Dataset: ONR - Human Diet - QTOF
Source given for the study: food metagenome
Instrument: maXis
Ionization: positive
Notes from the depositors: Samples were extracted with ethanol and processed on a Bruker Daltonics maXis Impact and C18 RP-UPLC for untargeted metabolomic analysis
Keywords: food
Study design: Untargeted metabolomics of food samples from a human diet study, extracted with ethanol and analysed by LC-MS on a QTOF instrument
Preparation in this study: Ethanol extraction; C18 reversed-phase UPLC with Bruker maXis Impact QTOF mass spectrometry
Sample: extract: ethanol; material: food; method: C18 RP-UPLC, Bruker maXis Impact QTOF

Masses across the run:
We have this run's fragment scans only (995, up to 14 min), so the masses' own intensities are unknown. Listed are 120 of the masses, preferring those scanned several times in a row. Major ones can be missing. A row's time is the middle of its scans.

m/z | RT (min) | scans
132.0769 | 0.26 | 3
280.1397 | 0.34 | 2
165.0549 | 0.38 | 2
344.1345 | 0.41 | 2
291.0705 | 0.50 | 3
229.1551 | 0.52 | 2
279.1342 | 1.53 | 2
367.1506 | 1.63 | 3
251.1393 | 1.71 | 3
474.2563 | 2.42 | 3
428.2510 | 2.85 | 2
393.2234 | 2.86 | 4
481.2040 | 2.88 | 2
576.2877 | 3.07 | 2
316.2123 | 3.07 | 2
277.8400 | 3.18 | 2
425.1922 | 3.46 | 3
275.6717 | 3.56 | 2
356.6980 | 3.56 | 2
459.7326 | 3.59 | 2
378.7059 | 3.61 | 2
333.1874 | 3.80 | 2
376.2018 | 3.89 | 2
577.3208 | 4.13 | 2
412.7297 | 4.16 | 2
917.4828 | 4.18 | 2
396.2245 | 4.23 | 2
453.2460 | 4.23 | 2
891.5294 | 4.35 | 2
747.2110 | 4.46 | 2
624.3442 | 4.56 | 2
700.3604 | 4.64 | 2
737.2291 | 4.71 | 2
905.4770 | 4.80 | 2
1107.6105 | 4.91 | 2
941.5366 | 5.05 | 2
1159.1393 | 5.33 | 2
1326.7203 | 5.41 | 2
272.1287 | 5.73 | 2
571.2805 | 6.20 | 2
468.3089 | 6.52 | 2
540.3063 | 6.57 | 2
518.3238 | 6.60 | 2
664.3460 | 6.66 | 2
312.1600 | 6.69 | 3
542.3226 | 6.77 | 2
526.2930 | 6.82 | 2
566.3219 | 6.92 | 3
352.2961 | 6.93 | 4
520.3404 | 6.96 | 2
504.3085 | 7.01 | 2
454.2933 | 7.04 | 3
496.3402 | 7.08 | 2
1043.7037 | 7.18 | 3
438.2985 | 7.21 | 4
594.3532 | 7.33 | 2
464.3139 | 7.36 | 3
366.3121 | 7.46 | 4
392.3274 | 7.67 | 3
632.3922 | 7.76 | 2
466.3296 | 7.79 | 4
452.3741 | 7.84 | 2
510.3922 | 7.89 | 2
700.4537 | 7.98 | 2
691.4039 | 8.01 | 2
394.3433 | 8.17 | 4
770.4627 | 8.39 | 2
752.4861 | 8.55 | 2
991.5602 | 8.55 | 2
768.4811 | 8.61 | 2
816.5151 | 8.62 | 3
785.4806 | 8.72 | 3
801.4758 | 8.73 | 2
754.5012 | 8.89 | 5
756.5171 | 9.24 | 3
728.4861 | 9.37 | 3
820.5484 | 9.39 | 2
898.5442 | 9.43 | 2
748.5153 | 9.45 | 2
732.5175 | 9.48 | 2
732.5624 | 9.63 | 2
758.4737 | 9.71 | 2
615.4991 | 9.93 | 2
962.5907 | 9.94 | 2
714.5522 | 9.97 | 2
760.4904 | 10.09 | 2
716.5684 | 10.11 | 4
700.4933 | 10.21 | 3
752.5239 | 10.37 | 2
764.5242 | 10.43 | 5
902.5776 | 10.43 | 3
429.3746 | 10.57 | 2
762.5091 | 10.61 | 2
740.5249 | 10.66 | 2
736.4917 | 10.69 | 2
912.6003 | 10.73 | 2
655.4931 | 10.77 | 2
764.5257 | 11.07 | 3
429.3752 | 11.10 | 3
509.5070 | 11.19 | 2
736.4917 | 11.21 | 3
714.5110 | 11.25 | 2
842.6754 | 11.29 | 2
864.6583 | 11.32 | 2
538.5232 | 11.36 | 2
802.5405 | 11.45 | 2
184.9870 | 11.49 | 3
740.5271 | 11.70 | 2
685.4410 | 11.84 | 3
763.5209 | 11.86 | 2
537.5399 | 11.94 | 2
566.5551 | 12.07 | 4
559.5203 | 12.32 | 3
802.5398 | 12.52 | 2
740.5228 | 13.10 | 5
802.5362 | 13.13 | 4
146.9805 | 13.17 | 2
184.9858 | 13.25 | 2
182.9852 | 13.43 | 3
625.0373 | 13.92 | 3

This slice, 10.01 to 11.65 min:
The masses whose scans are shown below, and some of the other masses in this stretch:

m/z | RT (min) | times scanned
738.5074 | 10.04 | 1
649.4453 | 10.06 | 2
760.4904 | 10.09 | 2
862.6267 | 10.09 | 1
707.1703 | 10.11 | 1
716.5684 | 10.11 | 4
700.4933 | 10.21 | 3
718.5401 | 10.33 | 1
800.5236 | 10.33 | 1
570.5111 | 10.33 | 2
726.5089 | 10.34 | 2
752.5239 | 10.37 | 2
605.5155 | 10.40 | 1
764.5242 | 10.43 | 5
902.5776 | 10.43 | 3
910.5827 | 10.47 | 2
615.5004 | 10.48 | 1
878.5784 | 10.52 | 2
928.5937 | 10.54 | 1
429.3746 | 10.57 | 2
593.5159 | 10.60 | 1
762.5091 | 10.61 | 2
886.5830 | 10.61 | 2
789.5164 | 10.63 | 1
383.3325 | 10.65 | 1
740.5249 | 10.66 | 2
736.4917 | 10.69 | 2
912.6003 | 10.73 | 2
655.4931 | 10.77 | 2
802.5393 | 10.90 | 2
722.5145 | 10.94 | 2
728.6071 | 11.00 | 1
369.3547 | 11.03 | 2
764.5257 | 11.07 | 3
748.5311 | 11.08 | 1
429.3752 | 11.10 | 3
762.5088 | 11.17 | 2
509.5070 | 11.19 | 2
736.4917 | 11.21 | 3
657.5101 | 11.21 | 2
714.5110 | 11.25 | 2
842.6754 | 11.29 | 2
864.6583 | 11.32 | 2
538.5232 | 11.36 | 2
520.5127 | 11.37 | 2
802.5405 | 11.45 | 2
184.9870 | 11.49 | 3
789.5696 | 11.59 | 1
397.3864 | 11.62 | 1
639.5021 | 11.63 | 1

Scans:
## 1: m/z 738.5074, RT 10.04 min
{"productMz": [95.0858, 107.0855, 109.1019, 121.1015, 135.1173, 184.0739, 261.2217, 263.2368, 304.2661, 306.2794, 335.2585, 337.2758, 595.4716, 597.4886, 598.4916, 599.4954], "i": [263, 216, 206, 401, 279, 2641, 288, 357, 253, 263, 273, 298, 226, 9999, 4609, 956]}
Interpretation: Ion formula C41H73NO8P+; adduct and structure open. Likely class: Glycerophospholipids.
Peak formulas, by exact mass: 121.1015 C9H13+; 184.0739 C5H15NO4P+; 597.4886 C39H65O4+ (loss of C2H8NO4P)

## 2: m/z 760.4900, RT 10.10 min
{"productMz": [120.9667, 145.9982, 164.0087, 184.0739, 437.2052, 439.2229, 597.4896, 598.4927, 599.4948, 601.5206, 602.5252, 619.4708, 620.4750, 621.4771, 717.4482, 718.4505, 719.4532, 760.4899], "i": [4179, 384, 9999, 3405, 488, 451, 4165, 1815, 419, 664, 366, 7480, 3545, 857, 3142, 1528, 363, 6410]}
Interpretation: Ion formula C41H72NNaO8P+; adduct and structure open. Likely class: Glycerophospholipids.
Peak formulas, by exact mass: 164.0087 C2H8NNaO4P+; 439.2229 C21H37NaO6P+; 597.4896 C39H65O4+ (loss of C2H7NNaO4P); 619.4708 C39H64NaO4+ (loss of C2H8NO4P); 717.4482 C39H67NaO8P+ (loss of C2H5N); 760.4899 C41H72NNaO8P+ (precursor)

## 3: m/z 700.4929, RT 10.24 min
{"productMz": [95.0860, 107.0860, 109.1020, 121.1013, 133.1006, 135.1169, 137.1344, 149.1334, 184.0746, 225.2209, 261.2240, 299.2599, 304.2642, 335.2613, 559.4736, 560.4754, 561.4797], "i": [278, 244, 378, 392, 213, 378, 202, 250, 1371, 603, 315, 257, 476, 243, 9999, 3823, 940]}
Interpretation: Ion formula C38H71NO8P+; adduct and structure open. Likely class: Glycerophospholipids.
Peak formulas, by exact mass: 184.0746 C5H15NO4P+; 304.2642 C20H34NO+; 559.4736 C36H63O4+ (loss of C2H8NO4P)

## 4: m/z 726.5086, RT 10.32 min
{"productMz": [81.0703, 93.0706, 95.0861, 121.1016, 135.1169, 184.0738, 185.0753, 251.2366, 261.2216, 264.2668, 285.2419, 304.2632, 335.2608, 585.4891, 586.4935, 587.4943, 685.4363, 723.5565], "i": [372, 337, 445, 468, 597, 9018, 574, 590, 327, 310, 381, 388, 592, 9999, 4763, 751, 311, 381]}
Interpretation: Ion formula C40H73NO8P+; adduct and structure open. Likely class: Glycerophospholipids.
Peak formulas, by exact mass: 95.0861 C7H11+; 121.1016 C9H13+; 135.1169 C10H15+; 184.0738 C5H15NO4P+; 251.2366 C17H31O+; 585.4891 C38H65O4+ (loss of C2H8NO4P)

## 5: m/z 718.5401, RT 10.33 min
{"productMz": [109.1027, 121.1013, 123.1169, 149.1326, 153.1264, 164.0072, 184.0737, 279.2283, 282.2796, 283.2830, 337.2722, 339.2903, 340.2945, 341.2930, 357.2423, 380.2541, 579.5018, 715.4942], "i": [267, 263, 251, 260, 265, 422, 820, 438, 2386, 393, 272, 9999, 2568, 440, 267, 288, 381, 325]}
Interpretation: Ion C39H77NO8P+, likely [M+H]+ of C39H76NO8P; structure open. Likely class: Glycerophospholipids.
Peak formulas, by exact mass: 184.0737 C5H15NO4P+; 282.2796 C18H36NO+; 339.2903 C21H39O3+

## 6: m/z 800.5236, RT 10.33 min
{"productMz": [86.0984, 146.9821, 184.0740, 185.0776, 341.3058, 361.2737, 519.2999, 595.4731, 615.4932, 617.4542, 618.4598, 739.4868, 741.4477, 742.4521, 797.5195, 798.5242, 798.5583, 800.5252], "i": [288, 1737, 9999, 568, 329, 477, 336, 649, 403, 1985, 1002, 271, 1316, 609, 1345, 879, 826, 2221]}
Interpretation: Ion formula C44H76NNaO8P+; adduct and structure open. Likely class: Glycerophospholipids.
Peak formulas, by exact mass: 146.9821 C2H5NaO4P+; 615.4932 C39H68O3P+ (loss of C5H8NNaO5); 741.4477 C41H67NaO8P+ (loss of C3H9N); 800.5252 C44H76NNaO8P+ (precursor)

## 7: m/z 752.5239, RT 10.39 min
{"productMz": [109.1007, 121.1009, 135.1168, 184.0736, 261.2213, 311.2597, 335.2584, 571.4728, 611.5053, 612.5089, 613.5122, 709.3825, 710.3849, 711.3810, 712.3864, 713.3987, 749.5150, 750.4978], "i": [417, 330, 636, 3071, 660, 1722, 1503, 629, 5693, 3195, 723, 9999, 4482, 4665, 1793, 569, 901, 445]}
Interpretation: Ion formula C42H75NO8P+; adduct and structure open. Much of the strong signal is not assigned to this ion.

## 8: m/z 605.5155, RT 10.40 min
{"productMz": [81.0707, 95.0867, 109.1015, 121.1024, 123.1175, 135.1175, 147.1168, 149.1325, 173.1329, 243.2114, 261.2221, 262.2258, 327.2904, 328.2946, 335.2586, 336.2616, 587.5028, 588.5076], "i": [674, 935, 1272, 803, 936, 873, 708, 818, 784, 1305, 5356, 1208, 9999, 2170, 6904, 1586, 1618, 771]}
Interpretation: Ion C38H69O5+, likely [M+H]+ of C38H68O5; structure open. Likely class: Glycerolipids.
Peak formulas, by exact mass: 81.0707 C6H9+; 95.0867 C7H11+; 109.1015 C8H13+; 121.1024 C9H13+; 123.1175 C9H15+; 135.1175 C10H15+; 147.1168 C11H15+; 149.1325 C11H17+; 173.1329 C13H17+; 243.2114 C18H27+; 261.2221 C18H29O+; 327.2904 C20H39O3+; 335.2586 C21H35O3+; 587.5028 C38H67O4+ (loss of H2O)

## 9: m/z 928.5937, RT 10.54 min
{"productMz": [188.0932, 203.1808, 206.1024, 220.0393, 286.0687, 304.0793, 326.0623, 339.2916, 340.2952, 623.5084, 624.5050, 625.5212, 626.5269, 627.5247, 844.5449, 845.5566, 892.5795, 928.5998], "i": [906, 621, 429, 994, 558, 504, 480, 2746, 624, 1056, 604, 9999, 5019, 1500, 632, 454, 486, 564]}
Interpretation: Ion C49H87NO13P+, likely [M+H]+ of C49H86NO13P; structure open. Likely class: Glycerophospholipids.
Peak formulas, by exact mass: 188.0932 C8H14NO4+; 203.1808 C15H23+; 206.1024 C8H16NO5+; 286.0687 C8H17NO8P+; 304.0793 C8H19NO9P+; 339.2916 C21H39O3+; 623.5084 C34H71O9+; 624.5050 C33H70NO9+; 625.5212 C41H69O4+; 626.5269 C37H73NO4P+; 845.5566 C45H82O12P+ (loss of C4H5NO); 928.5998 C49H87NO13P+ (precursor)

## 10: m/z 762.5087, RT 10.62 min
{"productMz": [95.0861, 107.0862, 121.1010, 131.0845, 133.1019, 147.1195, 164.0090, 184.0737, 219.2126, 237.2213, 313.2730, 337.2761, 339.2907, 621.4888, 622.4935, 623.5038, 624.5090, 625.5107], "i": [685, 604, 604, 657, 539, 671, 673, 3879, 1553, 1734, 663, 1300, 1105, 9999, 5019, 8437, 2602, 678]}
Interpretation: Ion formula C43H73NO8P+; adduct and structure open. Likely class: Glycerophospholipids.
Peak formulas, by exact mass: 95.0861 C7H11+; 107.0862 C8H11+; 121.1010 C9H13+; 133.1019 C10H13+; 184.0737 C5H15NO4P+; 237.2213 C16H29O+; 337.2761 C21H37O3+; 339.2907 C21H39O3+; 621.4888 C41H65O4+ (loss of C2H8NO4P); 623.5038 C41H67O4+ (loss of C2H6NO4P)

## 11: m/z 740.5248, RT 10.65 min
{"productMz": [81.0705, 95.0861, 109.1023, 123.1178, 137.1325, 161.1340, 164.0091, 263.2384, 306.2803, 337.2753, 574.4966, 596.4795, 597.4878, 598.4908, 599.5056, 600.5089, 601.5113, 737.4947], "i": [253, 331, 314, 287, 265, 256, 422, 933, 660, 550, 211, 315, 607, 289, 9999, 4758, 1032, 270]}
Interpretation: phosphatidylethanolamine; PE 36:4; C41H74NO8P; [M+H]+. Only the total of carbons and double bonds is known.
Peak formulas, by exact mass: 263.2384 C18H31O+; 306.2803 C20H36NO+; 337.2753 C21H37O3+; 599.5056 C39H67O4+ (loss of C2H8NO4P)

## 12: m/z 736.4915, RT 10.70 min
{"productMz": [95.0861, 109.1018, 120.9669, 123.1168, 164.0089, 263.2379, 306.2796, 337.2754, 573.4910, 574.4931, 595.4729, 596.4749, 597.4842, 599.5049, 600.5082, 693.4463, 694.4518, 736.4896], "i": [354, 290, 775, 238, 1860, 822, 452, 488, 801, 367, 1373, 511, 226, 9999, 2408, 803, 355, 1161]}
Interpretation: Ion C39H72NNaO8P+, likely [M+Na]+ of C39H72NO8P; structure open. Likely class: Glycerophospholipids.
Peak formulas, by exact mass: 164.0089 C2H8NNaO4P+; 263.2379 C18H31O+; 306.2796 C20H36NO+; 337.2754 C21H37O3+; 573.4910 C37H65O4+ (loss of C2H7NNaO4P); 693.4463 C37H67NaO8P+ (loss of C2H5N); 736.4896 C39H72NNaO8P+ (precursor)

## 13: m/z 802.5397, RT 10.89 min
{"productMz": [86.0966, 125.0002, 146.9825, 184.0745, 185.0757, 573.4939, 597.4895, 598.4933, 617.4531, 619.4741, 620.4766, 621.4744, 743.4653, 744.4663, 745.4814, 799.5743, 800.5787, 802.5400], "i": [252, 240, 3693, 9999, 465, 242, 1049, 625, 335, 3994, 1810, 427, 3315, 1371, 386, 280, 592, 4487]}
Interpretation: Ion formula C44H78NNaO8P+; adduct and structure open. Likely class: Glycerophospholipids.
Peak formulas, by exact mass: 146.9825 C2H5NaO4P+; 598.4933 C33H70NNaO4P+; 619.4741 C41H63O4+; 743.4653 C41H69NaO8P+ (loss of C3H9N); 802.5400 C44H78NNaO8P+ (precursor)

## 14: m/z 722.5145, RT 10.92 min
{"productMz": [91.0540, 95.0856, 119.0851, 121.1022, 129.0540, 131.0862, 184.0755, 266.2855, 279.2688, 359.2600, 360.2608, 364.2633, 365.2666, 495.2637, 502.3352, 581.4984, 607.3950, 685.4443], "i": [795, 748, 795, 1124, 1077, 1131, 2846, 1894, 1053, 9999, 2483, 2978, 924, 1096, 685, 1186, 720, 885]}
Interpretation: Ion formula C41H73NO7P+; adduct and structure open. Likely class: Glycerophospholipids.
Peak formulas, by exact mass: 91.0540 C7H7+; 95.0856 C7H11+; 119.0851 C9H11+; 121.1022 C9H13+; 129.0540 C6H9O3+; 131.0862 C10H11+; 184.0755 C12H10NO+; 266.2855 C18H36N+; 279.2688 C19H35O+; 359.2600 C23H35O3+

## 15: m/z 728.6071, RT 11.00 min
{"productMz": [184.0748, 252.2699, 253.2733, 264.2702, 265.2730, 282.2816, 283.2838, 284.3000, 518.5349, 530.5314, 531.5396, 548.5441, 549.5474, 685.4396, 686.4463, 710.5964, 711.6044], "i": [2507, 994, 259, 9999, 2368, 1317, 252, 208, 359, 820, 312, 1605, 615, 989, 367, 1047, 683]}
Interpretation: HexCer 18:1;O2/18:0, C42H81NO8, [M+H]+; hexosylceramide by its class-specific fragments.
Peak formulas, by exact mass: 252.2699 C17H34N+; 264.2702 C18H34N+; 530.5314 C36H68NO+ (loss of C6H14O7); 710.5964 C42H80NO7+ (loss of H2O)

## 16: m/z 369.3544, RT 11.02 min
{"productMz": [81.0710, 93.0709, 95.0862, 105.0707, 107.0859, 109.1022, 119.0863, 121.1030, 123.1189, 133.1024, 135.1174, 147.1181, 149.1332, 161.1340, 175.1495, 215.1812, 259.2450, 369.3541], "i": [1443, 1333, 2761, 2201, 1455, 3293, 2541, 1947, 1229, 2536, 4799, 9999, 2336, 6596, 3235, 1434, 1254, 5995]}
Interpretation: By mass alone: 149.1332 C11H17+, 135.1174 C10H15+, 119.0863 C9H11+, 107.0859 C8H11+, 105.0707 C8H9+, 95.0862 C7H11+.

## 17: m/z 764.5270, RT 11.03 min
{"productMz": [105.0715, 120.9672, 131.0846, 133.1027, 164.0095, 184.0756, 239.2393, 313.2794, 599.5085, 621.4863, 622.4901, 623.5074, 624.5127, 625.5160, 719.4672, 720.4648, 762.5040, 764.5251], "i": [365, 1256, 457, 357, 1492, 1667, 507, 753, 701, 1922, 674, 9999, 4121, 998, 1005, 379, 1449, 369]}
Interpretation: Ion formula C43H75NO8P+; adduct and structure open. Likely class: Glycerophospholipids.
Peak formulas, by exact mass: 184.0756 C12H10NO+; 621.4863 C34H70O7P+ (loss of C9H5NO); 623.5074 C41H67O4+ (loss of C2H8NO4P); 719.4672 C41H68O8P+ (loss of C2H7N); 764.5251 C43H75NO8P+ (precursor)

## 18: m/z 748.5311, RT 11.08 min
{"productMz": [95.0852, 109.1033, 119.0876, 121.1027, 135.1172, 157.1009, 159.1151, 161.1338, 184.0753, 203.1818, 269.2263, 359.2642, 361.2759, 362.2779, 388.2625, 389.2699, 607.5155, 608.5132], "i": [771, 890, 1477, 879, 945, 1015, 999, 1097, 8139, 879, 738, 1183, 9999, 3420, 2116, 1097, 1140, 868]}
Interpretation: Ion formula C43H75NO7P+; adduct and structure open. Likely class: Glycerophospholipids.
Peak formulas, by exact mass: 95.0852 C7H11+; 135.1172 C10H15+; 157.1009 C12H13+; 161.1338 C12H17+; 184.0753 C12H10NO+; 269.2263 C20H29+; 361.2759 C23H37O3+; 388.2625 C20H39NO4P+; 389.2699 C24H37O4+

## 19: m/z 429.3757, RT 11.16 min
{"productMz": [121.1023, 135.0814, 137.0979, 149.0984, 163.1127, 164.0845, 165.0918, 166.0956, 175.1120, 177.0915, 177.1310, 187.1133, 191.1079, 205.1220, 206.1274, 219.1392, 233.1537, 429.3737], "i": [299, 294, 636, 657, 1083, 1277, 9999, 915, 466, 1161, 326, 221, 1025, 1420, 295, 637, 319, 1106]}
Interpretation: Ion C29H49O2+, likely [M+H]+ of C29H48O2; structure open. Likely class: Prenol lipids.
Peak formulas, by exact mass: 163.1127 C11H15O+; 164.0845 C10H12O2+•; 165.0918 C10H13O2+; 175.1120 C12H15O+; 177.0915 C11H13O2+; 191.1079 C12H15O2+; 205.1220 C13H17O2+; 219.1392 C14H19O2+; 429.3737 C29H49O2+ (precursor)

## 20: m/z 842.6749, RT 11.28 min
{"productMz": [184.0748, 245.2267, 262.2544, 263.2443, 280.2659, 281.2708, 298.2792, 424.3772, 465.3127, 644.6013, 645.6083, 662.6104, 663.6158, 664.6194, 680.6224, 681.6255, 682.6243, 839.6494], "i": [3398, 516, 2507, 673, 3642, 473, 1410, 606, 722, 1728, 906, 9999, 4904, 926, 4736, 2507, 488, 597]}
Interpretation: Losses from the precursor: C6H10O5 to 680.6224, C6H12O6 to 662.6104.

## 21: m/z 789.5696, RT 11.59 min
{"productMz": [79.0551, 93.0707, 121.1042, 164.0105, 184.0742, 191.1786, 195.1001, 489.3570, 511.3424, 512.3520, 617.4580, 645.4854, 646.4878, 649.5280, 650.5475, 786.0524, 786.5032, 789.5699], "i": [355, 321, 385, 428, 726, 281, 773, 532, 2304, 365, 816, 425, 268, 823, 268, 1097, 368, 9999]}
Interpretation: By mass alone: 93.0707 C7H9+, 79.0551 C6H7+.

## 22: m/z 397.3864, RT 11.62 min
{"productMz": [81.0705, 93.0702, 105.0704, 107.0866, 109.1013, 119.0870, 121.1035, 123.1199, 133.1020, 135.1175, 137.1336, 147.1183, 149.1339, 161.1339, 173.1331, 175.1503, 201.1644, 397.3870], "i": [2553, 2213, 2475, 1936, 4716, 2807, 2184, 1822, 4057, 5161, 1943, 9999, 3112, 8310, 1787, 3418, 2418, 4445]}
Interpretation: By mass alone: 173.1331 C13H17+, 135.1175 C10H15+, 133.1020 C10H13+, 109.1013 C8H13+, 105.0704 C8H9+, 93.0702 C7H9+, 81.0705 C6H9+.

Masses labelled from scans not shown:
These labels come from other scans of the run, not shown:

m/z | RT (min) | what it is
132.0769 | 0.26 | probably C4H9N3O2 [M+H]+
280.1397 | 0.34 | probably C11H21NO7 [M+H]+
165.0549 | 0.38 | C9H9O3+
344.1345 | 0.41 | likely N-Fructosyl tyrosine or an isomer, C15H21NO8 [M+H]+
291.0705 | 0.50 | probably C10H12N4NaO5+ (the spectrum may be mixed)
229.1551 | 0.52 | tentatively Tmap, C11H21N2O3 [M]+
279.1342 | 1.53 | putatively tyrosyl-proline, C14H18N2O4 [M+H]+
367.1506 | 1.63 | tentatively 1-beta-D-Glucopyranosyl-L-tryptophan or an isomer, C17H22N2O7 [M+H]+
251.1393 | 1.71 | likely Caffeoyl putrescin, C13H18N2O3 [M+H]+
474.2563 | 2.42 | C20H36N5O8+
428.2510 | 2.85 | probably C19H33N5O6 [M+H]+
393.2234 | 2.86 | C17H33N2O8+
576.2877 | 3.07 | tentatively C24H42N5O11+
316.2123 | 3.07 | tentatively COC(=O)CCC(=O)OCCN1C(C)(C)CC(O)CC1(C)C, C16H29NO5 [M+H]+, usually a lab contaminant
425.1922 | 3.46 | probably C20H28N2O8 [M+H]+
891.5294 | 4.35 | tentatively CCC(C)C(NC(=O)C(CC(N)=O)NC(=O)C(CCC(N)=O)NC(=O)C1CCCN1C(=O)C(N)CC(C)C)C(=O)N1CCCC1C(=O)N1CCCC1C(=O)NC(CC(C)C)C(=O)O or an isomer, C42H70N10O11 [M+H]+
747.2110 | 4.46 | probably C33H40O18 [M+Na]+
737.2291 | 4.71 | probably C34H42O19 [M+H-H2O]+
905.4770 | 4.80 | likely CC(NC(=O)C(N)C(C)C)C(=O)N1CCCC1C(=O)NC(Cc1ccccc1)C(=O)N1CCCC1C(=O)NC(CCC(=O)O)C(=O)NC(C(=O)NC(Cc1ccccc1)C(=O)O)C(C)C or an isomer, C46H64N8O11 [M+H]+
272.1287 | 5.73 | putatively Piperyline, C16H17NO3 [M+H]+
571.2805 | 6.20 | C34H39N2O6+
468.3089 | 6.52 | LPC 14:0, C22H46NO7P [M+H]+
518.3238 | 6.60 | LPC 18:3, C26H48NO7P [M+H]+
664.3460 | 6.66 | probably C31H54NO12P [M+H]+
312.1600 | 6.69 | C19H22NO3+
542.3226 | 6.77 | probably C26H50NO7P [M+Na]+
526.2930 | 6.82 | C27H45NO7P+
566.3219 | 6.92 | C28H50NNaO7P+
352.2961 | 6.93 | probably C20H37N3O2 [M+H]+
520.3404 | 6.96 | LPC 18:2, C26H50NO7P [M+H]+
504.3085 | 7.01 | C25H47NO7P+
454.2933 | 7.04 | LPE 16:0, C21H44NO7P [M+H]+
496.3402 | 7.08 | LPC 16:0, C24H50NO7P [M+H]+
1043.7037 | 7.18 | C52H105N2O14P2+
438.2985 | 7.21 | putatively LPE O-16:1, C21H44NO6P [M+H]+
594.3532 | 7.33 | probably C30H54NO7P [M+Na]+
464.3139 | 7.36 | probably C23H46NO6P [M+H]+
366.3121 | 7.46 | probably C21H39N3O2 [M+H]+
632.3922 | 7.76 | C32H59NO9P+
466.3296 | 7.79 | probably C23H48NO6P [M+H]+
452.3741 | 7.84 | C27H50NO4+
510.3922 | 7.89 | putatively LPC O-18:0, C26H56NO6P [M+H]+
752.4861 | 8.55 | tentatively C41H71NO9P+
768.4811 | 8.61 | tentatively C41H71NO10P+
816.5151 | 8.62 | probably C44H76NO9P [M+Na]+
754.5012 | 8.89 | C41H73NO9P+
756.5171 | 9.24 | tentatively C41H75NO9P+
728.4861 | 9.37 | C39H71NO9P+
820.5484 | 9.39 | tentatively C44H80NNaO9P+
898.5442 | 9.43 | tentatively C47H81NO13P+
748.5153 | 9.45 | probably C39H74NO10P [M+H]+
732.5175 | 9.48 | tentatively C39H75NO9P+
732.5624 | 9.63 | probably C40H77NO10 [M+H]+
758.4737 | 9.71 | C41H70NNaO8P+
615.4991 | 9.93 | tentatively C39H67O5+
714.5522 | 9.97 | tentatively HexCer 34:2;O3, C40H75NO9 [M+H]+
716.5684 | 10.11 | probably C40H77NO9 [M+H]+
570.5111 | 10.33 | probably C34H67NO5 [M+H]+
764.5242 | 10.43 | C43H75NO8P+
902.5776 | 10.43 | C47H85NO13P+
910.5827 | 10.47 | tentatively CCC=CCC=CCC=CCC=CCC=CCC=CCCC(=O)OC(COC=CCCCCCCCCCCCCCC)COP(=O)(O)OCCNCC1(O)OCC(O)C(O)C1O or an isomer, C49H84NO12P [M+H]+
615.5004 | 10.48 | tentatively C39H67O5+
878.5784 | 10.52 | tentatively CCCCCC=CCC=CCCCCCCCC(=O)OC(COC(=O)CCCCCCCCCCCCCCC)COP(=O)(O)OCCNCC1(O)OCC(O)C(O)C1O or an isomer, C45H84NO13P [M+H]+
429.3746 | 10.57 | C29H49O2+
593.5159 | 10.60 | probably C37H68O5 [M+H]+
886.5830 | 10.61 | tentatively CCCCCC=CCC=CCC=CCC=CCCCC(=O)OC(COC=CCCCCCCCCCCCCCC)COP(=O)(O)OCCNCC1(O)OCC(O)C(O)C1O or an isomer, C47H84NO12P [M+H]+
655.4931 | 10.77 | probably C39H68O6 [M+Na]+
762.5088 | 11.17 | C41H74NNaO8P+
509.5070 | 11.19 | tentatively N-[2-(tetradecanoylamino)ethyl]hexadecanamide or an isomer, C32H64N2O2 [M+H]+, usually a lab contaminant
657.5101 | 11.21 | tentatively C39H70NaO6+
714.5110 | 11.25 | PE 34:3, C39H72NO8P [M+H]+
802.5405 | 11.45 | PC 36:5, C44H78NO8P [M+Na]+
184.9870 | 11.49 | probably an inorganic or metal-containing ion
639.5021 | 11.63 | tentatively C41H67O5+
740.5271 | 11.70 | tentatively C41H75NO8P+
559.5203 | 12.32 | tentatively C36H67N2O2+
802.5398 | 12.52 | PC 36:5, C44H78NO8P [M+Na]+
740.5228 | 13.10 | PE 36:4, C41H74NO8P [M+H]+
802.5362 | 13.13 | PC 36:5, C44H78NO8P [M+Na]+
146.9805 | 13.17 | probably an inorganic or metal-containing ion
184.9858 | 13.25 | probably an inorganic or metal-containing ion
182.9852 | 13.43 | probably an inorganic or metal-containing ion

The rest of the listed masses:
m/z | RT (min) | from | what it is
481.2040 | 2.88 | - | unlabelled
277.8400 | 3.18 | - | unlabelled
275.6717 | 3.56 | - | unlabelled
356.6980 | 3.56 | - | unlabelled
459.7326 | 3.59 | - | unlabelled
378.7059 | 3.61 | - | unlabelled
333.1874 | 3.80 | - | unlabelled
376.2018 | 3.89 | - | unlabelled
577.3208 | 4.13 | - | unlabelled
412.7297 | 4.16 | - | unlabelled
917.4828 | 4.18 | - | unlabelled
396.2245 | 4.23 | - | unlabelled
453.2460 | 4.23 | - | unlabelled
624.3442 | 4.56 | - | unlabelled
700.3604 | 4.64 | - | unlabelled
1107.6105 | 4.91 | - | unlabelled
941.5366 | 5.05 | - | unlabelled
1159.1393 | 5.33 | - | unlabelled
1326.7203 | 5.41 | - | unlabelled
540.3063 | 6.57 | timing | probably [M+Na]+ of the molecule that gives 518.3238 (LPC 18:3)
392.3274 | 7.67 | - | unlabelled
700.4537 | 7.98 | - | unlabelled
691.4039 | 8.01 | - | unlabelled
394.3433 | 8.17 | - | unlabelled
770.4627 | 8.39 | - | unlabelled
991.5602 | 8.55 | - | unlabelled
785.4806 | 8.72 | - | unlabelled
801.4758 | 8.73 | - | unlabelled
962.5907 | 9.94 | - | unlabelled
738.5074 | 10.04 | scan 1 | C41H73NO8P+
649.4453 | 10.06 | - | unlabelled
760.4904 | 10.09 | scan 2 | C41H72NNaO8P+
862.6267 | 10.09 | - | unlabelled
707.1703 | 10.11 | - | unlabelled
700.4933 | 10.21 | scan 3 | C38H71NO8P+
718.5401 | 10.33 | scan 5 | probably C39H76NO8P [M+H]+
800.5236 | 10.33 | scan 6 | C44H76NNaO8P+
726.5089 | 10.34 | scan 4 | C40H73NO8P+
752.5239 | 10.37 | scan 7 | probably C42H75NO8P+ (the spectrum may be mixed)
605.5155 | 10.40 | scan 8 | probably C38H68O5 [M+H]+
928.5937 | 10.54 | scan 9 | probably C49H86NO13P [M+H]+
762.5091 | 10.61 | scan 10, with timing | C43H73NO8P+, though it may just be [M+Na]+ of the molecule that gives 740.5249 (PE 36:4)
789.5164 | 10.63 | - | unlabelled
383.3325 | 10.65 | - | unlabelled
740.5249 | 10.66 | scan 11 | PE 36:4, C41H74NO8P [M+H]+
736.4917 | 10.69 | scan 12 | probably C39H72NO8P [M+Na]+
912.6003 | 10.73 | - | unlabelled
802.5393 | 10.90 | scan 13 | C44H78NNaO8P+
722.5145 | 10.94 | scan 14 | C41H73NO7P+
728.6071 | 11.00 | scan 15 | HexCer 18:1;O2/18:0, C42H81NO8 [M+H]+
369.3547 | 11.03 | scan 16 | unlabelled
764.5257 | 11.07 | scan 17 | C43H75NO8P+
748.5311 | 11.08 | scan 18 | C43H75NO7P+
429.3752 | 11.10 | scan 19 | probably C29H48O2 [M+H]+
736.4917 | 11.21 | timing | probably [M+Na]+ of the molecule that gives 714.5110 (PE 34:3)
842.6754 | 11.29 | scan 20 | unlabelled
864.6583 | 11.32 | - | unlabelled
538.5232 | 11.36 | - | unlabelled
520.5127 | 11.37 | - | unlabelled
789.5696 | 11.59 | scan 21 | unlabelled
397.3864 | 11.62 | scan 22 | unlabelled
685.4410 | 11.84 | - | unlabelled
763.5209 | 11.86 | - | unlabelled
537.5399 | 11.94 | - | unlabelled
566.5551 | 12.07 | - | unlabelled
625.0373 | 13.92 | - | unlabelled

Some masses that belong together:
- At 6.60 min, 2 masses probably come from one molecule, LPC 18:3 (C26H48NO7P): 518.3238 [M+H]+ and 540.3063 [M+Na]+.
- At 11.25 min, 2 masses probably come from one molecule, PE 34:3 (C39H72NO8P): 714.5110 [M+H]+ and 736.4917 [M+Na]+.